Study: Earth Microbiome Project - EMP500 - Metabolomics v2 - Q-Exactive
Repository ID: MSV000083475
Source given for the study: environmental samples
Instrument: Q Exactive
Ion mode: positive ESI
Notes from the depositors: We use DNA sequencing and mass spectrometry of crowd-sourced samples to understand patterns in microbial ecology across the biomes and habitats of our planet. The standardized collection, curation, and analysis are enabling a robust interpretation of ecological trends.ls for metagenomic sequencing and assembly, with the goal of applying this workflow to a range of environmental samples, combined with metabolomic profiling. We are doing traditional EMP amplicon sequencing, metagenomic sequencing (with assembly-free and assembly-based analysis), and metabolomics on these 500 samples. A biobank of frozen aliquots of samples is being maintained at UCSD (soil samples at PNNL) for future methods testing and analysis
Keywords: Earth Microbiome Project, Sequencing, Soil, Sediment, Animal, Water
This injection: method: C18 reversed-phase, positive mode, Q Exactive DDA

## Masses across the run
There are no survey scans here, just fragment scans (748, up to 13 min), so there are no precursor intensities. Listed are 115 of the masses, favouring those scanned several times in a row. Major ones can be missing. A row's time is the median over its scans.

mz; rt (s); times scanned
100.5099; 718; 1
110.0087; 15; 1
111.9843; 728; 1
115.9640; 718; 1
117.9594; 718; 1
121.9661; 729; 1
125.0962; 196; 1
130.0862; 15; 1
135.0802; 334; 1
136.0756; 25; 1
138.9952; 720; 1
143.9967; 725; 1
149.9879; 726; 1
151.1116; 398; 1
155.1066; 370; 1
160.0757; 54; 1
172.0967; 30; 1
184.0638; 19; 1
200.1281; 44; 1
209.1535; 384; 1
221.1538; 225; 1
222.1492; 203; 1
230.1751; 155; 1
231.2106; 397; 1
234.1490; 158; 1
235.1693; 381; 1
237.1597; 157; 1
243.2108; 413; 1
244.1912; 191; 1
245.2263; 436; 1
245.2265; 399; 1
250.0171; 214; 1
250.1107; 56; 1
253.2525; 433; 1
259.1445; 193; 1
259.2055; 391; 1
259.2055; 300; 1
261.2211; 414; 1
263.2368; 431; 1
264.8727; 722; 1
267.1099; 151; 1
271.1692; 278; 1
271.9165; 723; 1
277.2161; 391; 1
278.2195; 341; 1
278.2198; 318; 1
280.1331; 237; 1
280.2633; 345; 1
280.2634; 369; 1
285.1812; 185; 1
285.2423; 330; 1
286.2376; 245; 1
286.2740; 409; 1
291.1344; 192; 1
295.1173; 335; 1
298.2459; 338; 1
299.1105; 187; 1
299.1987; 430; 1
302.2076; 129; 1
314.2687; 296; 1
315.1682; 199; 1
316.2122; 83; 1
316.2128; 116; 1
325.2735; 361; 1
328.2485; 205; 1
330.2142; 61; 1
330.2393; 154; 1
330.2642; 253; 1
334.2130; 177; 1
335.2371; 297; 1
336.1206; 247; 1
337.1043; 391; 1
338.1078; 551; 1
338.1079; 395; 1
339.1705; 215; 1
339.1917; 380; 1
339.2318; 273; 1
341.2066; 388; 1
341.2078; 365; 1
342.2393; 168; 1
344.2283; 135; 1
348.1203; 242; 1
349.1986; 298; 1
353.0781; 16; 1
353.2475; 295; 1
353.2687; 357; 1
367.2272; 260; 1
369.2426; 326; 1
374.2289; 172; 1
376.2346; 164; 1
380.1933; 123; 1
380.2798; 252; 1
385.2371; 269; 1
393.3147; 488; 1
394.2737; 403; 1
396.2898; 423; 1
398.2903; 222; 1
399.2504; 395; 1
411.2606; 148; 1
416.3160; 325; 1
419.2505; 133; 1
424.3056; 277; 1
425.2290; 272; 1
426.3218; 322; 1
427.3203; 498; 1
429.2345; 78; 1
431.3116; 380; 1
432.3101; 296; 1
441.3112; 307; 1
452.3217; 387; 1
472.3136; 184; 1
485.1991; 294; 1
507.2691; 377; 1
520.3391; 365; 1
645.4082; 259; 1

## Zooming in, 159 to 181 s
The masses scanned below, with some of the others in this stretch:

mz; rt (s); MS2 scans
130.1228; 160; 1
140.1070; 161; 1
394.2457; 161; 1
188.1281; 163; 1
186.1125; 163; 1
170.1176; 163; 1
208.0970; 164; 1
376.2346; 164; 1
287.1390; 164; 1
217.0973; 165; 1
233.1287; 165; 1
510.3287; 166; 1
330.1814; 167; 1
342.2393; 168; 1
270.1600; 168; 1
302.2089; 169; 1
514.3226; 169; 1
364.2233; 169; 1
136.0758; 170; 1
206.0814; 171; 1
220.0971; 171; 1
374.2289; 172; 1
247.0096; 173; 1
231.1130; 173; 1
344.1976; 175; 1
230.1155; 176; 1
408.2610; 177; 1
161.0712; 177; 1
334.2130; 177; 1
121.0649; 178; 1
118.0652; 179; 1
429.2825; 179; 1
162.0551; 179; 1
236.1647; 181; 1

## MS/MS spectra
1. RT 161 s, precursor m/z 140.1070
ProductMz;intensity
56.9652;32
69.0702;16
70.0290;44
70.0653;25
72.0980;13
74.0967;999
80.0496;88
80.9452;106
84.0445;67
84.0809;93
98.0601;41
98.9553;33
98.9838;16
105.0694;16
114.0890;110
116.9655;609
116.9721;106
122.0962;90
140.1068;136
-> Best ion formula, uncertain: C8H14NO+. (p = 0.59).
Assigned peaks:
  140.1068 C8H14NO+ (precursor)
  122.0962 C8H12N+ (loss of H2O)
  98.0601 C5H8NO+ (loss of C3H6)
  84.0809 C5H10N+ (loss of C3H4O)
  84.0445 C4H6NO+ (loss of C4H8)
  80.0496 C5H6N+ (loss of C3H8O)
  74.0967 C4H12N+ (loss of C4H2O)
  70.0290 C3H4NO+ (loss of C5H10)

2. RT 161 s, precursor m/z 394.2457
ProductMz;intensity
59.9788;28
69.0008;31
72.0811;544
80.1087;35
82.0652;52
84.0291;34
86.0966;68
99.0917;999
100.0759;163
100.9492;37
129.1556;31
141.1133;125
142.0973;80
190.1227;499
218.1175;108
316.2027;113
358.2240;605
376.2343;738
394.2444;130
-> Losses from the precursor: H2O to 376.2343, 2 H2O to 358.2240. Formula candidates: C19H32N5O4+ 0.52. The first would be C19H31N5O4 as [M+H]+. Under C19H32N5O4+: fragments: 376.2343 C19H30N5O3+, 358.2240 C19H28N5O2+, 316.2027 C18H26N3O2+, 218.1175 C13H16NO2+, 190.1227 C12H16NO+, 142.0973 C6H12N3O+, 141.1133 C6H13N4+, 100.0759 C5H10NO+, 99.0917 C5H11N2+, 86.0966 C5H12N+, 82.0652 C5H8N+, 72.0811 C4H10N+. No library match.

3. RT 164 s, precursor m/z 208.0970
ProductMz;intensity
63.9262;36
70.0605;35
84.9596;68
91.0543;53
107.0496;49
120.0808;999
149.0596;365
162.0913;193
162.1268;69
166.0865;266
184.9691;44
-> [M+H]+, C11H13NO3, CC(O)=NC(Cc1ccccc1)C(=O)O, N-acetylphenylalanine [level 2] A positional isomer or stereoisomer could give the same spectrum.
Assigned peaks:
  166.0865 C9H12NO2+ (loss of C2H2O)
  162.0913 C10H12NO+ (loss of CH2O2)
  149.0596 C9H9O2+ from *C(Cc1ccccc1)C(=O)O
  120.0808 C8H10N+ phenylalanine immonium
  107.0496 C7H7O+

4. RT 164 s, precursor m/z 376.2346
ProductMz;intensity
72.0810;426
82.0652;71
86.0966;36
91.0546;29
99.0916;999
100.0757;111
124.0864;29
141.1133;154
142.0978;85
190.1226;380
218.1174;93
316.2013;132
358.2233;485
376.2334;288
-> Losses from the precursor: H2O to 358.2233. Formula candidates: C19H30N5O3+ 0.90. The first would be C19H29N5O3 as [M+H]+. Under C19H30N5O3+: fragments: 358.2233 C19H28N5O2+, 316.2013 C18H26N3O2+, 218.1174 C13H16NO2+, 190.1226 C12H16NO+, 142.0978 C6H12N3O+, 141.1133 C6H13N4+, 100.0757 C5H10NO+, 99.0916 C5H11N2+, 82.0652 C5H8N+, 72.0810 C4H10N+. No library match.

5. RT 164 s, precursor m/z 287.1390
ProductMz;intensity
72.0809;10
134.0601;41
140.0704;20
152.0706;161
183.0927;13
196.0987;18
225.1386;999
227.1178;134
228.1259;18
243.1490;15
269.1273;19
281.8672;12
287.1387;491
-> The ion is C16H19N2O3+. (p = 0.98).
Assigned peaks:
  287.1387 C16H19N2O3+ (precursor)
  227.1178 C14H15N2O+ (loss of C2H4O2)
  225.1386 C15H17N2+ (loss of CH2O3)
  152.0706 C8H10NO2+
  134.0601 C8H8NO+

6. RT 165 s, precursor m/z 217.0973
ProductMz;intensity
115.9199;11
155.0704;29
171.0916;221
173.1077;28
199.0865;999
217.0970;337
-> Ion C12H13N2O2+, likely [M+H]+ of C12H12N2O2; structure open. (p = 0.91).
Assigned peaks:
  217.0970 C12H13N2O2+ (precursor)
  199.0865 C12H11N2O+ (loss of H2O)
  171.0916 C11H11N2+ (loss of CH2O2)

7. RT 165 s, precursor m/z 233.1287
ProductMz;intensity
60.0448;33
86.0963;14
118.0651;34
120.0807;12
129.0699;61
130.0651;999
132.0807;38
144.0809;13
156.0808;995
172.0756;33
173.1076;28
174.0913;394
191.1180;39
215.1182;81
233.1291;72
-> Tentatively N-acetyl-l-tryptophanol, CC(=O)NC(CO)Cc1c[nH]c2ccccc12 (C13H16N2O2, [M+H]+). (p = 0.62).
Assigned peaks:
  233.1291 C13H17N2O2+ (precursor)
  215.1182 C13H15N2O+ (loss of H2O)
  174.0913 C11H12NO+ (loss of C2H5NO)
  156.0808 C11H10N+ (loss of C2H7NO2)
  130.0651 C9H8N+
  129.0699 C10H9+
Candidates for C13H16N2O2 [M+H]+, with the chance of each:
  N-acetyl-l-tryptophanol, CC(=O)NC(CO)Cc1c[nH]c2ccccc12: 0.62
  none of these: 0.38

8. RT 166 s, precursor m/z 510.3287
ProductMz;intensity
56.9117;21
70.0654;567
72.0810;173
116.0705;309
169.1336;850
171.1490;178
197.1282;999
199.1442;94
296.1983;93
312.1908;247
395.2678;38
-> [M+H]+ of C25H43N5O6; probably CC(C)C(N)C(=O)NC(C(=O)N1CCCC1C(=O)NC(C(=O)N1CCCC1C(=O)O)C(C)C)C(C)C or a near isomer. (p = 0.73). Likely class: Polypeptides.
Assigned peaks:
  312.1908 C15H26N3O4+
  199.1442 C10H19N2O2+
  197.1282 C10H17N2O2+
  171.1490 C9H19N2O+
  169.1336 C9H17N2O+
  116.0705 C5H10NO2+
  72.0810 C4H10N+
  70.0654 C4H8N+

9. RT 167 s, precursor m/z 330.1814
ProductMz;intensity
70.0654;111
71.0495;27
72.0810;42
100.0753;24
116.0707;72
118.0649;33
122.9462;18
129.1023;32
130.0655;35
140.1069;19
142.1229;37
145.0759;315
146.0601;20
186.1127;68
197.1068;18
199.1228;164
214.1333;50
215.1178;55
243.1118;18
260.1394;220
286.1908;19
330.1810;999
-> Ion C18H24N3O3+, likely [M+H]+ of C18H23N3O3; structure open. (p = 0.77).
Assigned peaks:
  330.1810 C18H24N3O3+ (precursor)
  286.1908 C17H24N3O+ (loss of CO2)
  260.1394 C14H18N3O2+ (loss of C4H6O)
  243.1118 C14H15N2O2+ (loss of C4H9NO)
  215.1178 C13H15N2O+
  214.1333 C13H16N3+
  199.1228 C13H15N2+
  197.1068 C13H13N2+
  186.1127 C9H16NO3+
  146.0601 C9H8NO+
  145.0759 C9H9N2+
  142.1229 C8H16NO+
  140.1069 C8H14NO+
  130.0655 C9H8N+
  129.1023 C6H13N2O+
  118.0649 C8H8N+
  116.0707 C5H10NO2+
  100.0753 C5H10NO+
  72.0810 C4H10N+
  71.0495 C4H7O+
  70.0654 C4H8N+

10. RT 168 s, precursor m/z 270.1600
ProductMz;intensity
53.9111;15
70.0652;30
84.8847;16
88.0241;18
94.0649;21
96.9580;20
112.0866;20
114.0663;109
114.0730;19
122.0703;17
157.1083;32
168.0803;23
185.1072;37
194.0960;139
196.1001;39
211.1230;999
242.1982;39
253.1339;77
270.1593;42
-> Ion C16H20N3O+, likely [M+H]+ of C16H19N3O; structure open. (p = 0.90).
Assigned peaks:
  270.1593 C16H20N3O+ (precursor)
  253.1339 C16H17N2O+ (loss of NH3)
  211.1230 C14H15N2+ (loss of C2H5NO)
  194.0960 C14H12N+ (loss of C2H8N2O)
  114.0663 C4H8N3O+
Candidates for C16H19N3O [M+H]+, with the chance of each:
  CC(=O)NC1CNC2Cc3c[nH]c4cccc(c34)C2C1: 0.20
  none of these: 0.80

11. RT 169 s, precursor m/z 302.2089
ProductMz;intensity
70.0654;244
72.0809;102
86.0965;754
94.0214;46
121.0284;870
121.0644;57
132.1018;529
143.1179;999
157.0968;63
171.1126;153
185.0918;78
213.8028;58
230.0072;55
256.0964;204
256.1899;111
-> Small ions: 171.1126 C8H15N2O2+, 157.0968 C7H13N2O2+, 143.1179 C7H15N2O+, 132.1018 C6H14NO2+, 121.0644 C8H9O+, 86.0965 C5H12N+, 72.0809 C4H10N+, 70.0654 C4H8N+. No confident formula. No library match.

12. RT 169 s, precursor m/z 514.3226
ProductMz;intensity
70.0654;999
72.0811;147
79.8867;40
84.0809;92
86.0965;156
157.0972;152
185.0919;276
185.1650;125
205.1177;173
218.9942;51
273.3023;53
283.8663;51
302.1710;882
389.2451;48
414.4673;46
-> Small ions: 157.0972 C7H13N2O2+, 86.0965 C5H12N+, 84.0809 C5H10N+, 72.0811 C4H10N+, 70.0654 C4H8N+. No confident formula. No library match.

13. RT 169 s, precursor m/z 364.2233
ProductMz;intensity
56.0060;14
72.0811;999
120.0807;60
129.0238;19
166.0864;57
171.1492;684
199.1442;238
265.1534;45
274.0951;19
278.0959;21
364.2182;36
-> [M+H]+ of C19H29N3O4; probably Val-Val-Phe, CC(C)C(N)C(=O)NC(C(=O)NC(Cc1ccccc1)C(=O)O)C(C)C or a near isomer. (p = 0.76). Likely class: Polypeptides.
Assigned peaks:
  199.1442 C10H19N2O2+
  171.1492 C9H19N2O+
  166.0864 C9H12NO2+
  120.0807 C8H10N+
  72.0811 C4H10N+

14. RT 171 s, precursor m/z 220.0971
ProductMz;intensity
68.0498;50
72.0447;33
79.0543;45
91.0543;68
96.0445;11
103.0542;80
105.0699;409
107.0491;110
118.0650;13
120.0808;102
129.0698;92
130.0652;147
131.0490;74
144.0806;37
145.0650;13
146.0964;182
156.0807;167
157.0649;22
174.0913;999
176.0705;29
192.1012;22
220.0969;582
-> The ion is C12H14NO3+. (p = 0.99).
Assigned peaks:
  220.0969 C12H14NO3+ (precursor)
  174.0913 C11H12NO+ (loss of CH2O2)
  156.0807 C11H10N+ (loss of CH2O2 + H2O)
  146.0964 C10H12N+ (loss of C2H2O3)
  131.0490 C9H7O+ (loss of C3H7NO2)
  130.0652 C9H8N+ (loss of C3H6O3)
  129.0698 C10H9+ (loss of C2H5NO3)
  120.0808 C8H10N+
  107.0491 C7H7O+
  105.0699 C8H9+
  103.0542 C8H7+
  91.0543 C7H7+
  79.0543 C6H7+
  68.0498 C4H6N+

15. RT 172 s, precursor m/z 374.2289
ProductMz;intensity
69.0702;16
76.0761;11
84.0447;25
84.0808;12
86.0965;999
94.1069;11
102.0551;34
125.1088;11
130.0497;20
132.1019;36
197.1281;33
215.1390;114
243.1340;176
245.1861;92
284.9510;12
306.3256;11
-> Tentatively CC(C)CC(NC(=O)C(CC(C)C)NC(=O)CCC(N)C(=O)O)C(=O)O or a related isomer (C17H31N3O6, [M+H]+). (p = 0.51).
Assigned peaks:
  245.1861 C12H25N2O3+
  243.1340 C11H19N2O4+
  215.1390 C10H19N2O3+
  86.0965 C5H12N+
Candidates for C17H31N3O6 [M+H]+, with the chance of each:
  CC(C)CC(NC(=O)C(CC(C)C)NC(=O)CCC(N)C(=O)O)C(=O)O: 0.41
  CCCCC(NC(=O)C(CC(C)C)NC(=O)CCC(N)C(=O)O)C(=O)O: 0.04
  none of these: 0.55

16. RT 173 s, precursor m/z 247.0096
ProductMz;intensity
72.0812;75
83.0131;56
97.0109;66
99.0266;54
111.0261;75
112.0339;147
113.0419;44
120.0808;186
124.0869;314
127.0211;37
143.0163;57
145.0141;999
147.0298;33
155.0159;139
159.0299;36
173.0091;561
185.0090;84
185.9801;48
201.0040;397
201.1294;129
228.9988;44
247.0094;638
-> Losses from the precursor: CH2O2 to 201.0040, C2H2O3 to 173.0091. Formula candidates: C9H11O4S2+ 0.74. The first would be C9H10O4S2 as [M+H]+. Under C9H11O4S2+: assigned ions: 228.9988 C9H9O3S2+, 201.0040 C8H9O2S2+, 185.0090 C8H9OS2+, 173.0091 C7H9OS2+, 155.0159 C7H7O2S+, 145.0141 C6H9S2+, 143.0163 C6H7O2S+, 113.0419 C6H9S+, 111.0261 C6H7S+, 99.0266 C5H7S+, 97.0109 C5H5S+, 83.0131 C4H3O2+. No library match.

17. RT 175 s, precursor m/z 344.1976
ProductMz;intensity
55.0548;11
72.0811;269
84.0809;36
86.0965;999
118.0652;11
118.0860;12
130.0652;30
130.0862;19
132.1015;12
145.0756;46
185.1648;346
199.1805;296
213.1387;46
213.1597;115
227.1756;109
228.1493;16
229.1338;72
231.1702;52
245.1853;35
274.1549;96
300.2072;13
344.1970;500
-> Small ions: 86.0965 C5H12N+, 72.0811 C4H10N+. Formula candidates: C19H26N3O3+ 0.14. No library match.

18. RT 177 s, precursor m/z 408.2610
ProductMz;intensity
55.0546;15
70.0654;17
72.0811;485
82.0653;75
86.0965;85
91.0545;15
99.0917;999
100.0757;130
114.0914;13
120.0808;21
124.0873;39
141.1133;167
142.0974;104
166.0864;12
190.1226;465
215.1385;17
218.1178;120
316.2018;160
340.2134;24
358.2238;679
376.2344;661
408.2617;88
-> Best ion formula, uncertain: C20H34N5O4+. (p = 0.53).
Assigned peaks:
  408.2617 C20H34N5O4+ (precursor)
  376.2344 C19H30N5O3+ (loss of CH4O)
  358.2238 C19H28N5O2+
  316.2018 C18H26N3O2+ (loss of C2H8N2O2)
  218.1178 C13H16NO2+
  190.1226 C12H16NO+
  142.0974 C6H12N3O+
  141.1133 C6H13N4+
  100.0757 C5H10NO+
  99.0917 C5H11N2+
  86.0965 C5H12N+
  82.0653 C5H8N+
  72.0811 C4H10N+

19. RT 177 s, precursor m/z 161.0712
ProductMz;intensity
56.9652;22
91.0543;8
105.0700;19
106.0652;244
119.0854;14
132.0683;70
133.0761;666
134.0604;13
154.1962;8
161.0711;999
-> Ion C9H9N2O+, likely [M+H]+ of C9H8N2O; structure open. (p = 1.00).
Assigned peaks:
  161.0711 C9H9N2O+ (precursor)
  133.0761 C8H9N2+ (loss of CO)
  132.0683 C8H8N2+•
  106.0652 C7H8N+ (loss of C2HNO)
Candidates for C9H8N2O [M+H]+, with the chance of each:
  N-(1H-indol-3-yl)formamide, O=CNc1c[nH]c2ccccc12: 0.20
  4-(1,3-oxazol-5-yl)aniline, Nc1ccc(-c2cnco2)cc1: 0.04
  none of these: 0.76

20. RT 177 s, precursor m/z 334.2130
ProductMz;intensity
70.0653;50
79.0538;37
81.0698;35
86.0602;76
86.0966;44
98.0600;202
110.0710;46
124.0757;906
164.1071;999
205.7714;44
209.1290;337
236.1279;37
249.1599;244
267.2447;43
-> Ion C18H28N3O3+, likely [M+H]+ of C18H27N3O3; structure open. (p = 0.92).
Assigned peaks:
  249.1599 C14H21N2O2+ (loss of C4H7NO)
  209.1290 C11H17N2O2+
  164.1071 C10H14NO+
  124.0757 C7H10NO+
  110.0710 C5H8N3+
  98.0600 C5H8NO+
  86.0966 C5H12N+
  86.0602 C4H8NO+
  70.0653 C4H8N+
Candidates for C18H27N3O3 [M+H]+, with the chance of each:
  O=C1CCCN1C=CCC(CCN1CCCC1=O)N1CCCC1=O (in silico): 0.07
  O=C1CCCN1C1CC(N2CCCC2=O)CC(N2CCCC2=O)C1 (in silico): 0.03
  none of these: 0.90

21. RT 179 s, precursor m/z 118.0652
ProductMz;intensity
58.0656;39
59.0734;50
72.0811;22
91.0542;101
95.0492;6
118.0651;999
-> The ion is C8H8N+. Possibly formed in the source.

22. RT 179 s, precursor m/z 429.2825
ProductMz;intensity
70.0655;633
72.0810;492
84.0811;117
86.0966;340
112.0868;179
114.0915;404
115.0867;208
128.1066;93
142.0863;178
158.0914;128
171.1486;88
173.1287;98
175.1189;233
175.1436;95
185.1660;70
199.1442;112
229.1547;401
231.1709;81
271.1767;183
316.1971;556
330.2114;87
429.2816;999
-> Ion C19H37N6O5+, likely [M+H]+ of C19H36N6O5; structure open. A better scan would help confirm this. (p = 0.89).
Assigned peaks:
  429.2816 C19H37N6O5+ (precursor)
  316.1971 C13H26N5O4+
  271.1767 C12H23N4O3+
  231.1709 C11H23N2O3+
  229.1547 C11H21N2O3+
  199.1442 C10H19N2O2+
  175.1436 C8H19N2O2+
  175.1189 C6H15N4O2+
  173.1287 C8H17N2O2+
  171.1486 C9H19N2O+
  142.0863 C7H12NO2+
  128.1066 C7H14NO+
  115.0867 C5H11N2O+
  114.0915 C6H12NO+
  112.0868 C5H10N3+
  86.0966 C5H12N+
  84.0811 C5H10N+
  72.0810 C4H10N+
  70.0655 C4H8N+

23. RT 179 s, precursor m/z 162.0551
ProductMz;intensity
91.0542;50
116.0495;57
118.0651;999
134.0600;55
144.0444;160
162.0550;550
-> Neutral formula C9H7NO2 ([M+H]+); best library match Indole-3-carboxylic acid, SMILES c12ccccc1[nH]cc2C(=O)O. Class: Indoles and derivatives.
Assigned peaks:
  162.0550 C9H8NO2+ (precursor)
  144.0444 C9H6NO+ (loss of H2O)
  134.0600 C8H8NO+ (loss of CO)
  118.0651 C8H8N+ (loss of CO2)
  116.0495 C8H6N+ (loss of CH2O2)
  91.0542 C7H7+ (loss of C2HNO2)

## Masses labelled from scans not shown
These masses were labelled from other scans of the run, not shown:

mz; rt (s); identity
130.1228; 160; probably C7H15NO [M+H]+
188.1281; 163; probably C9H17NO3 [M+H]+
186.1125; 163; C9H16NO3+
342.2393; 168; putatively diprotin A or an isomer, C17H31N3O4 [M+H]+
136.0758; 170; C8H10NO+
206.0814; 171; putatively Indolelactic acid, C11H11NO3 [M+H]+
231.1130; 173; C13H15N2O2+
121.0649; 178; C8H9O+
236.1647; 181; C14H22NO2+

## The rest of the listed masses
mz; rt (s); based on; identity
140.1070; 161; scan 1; tentatively C8H14NO+
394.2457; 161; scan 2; unlabelled
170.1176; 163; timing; probably [M+H-H2O]+ of the molecule that gives 188.1281 (C9H17NO3)
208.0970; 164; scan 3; putatively N-acetylphenylalanine, C11H13NO3 [M+H]+
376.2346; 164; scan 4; unlabelled
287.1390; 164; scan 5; C16H19N2O3+
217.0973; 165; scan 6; probably C12H12N2O2 [M+H]+
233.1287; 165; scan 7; tentatively N-acetyl-l-tryptophanol, C13H16N2O2 [M+H]+
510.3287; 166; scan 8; likely CC(C)C(N)C(=O)NC(C(=O)N1CCCC1C(=O)NC(C(=O)N1CCCC1C(=O)O)C(C)C)C(C)C or an isomer, C25H43N5O6 [M+H]+
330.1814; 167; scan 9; probably C18H23N3O3 [M+H]+
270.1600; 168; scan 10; probably C16H19N3O [M+H]+
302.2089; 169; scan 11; unlabelled
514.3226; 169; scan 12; unlabelled
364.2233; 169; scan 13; likely Val-Val-Phe or an isomer, C19H29N3O4 [M+H]+
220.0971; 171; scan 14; C12H14NO3+
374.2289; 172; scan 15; tentatively CC(C)CC(NC(=O)C(CC(C)C)NC(=O)CCC(N)C(=O)O)C(=O)O or an isomer, C17H31N3O6 [M+H]+
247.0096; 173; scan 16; unlabelled
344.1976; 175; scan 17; unlabelled
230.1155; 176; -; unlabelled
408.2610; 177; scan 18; tentatively C20H34N5O4+
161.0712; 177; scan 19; probably C9H8N2O [M+H]+
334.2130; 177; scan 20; probably C18H27N3O3 [M+H]+
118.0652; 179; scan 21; probably C8H8N+
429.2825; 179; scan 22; probably C19H36N6O5 [M+H]+
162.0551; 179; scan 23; putatively Indole-3-carboxylic acid, C9H7NO2 [M+H]+

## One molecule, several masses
- At 163 s, 2 masses probably come from one molecule, C9H17NO3: 188.1281 [M+H]+ and 170.1176 [M+H-H2O]+.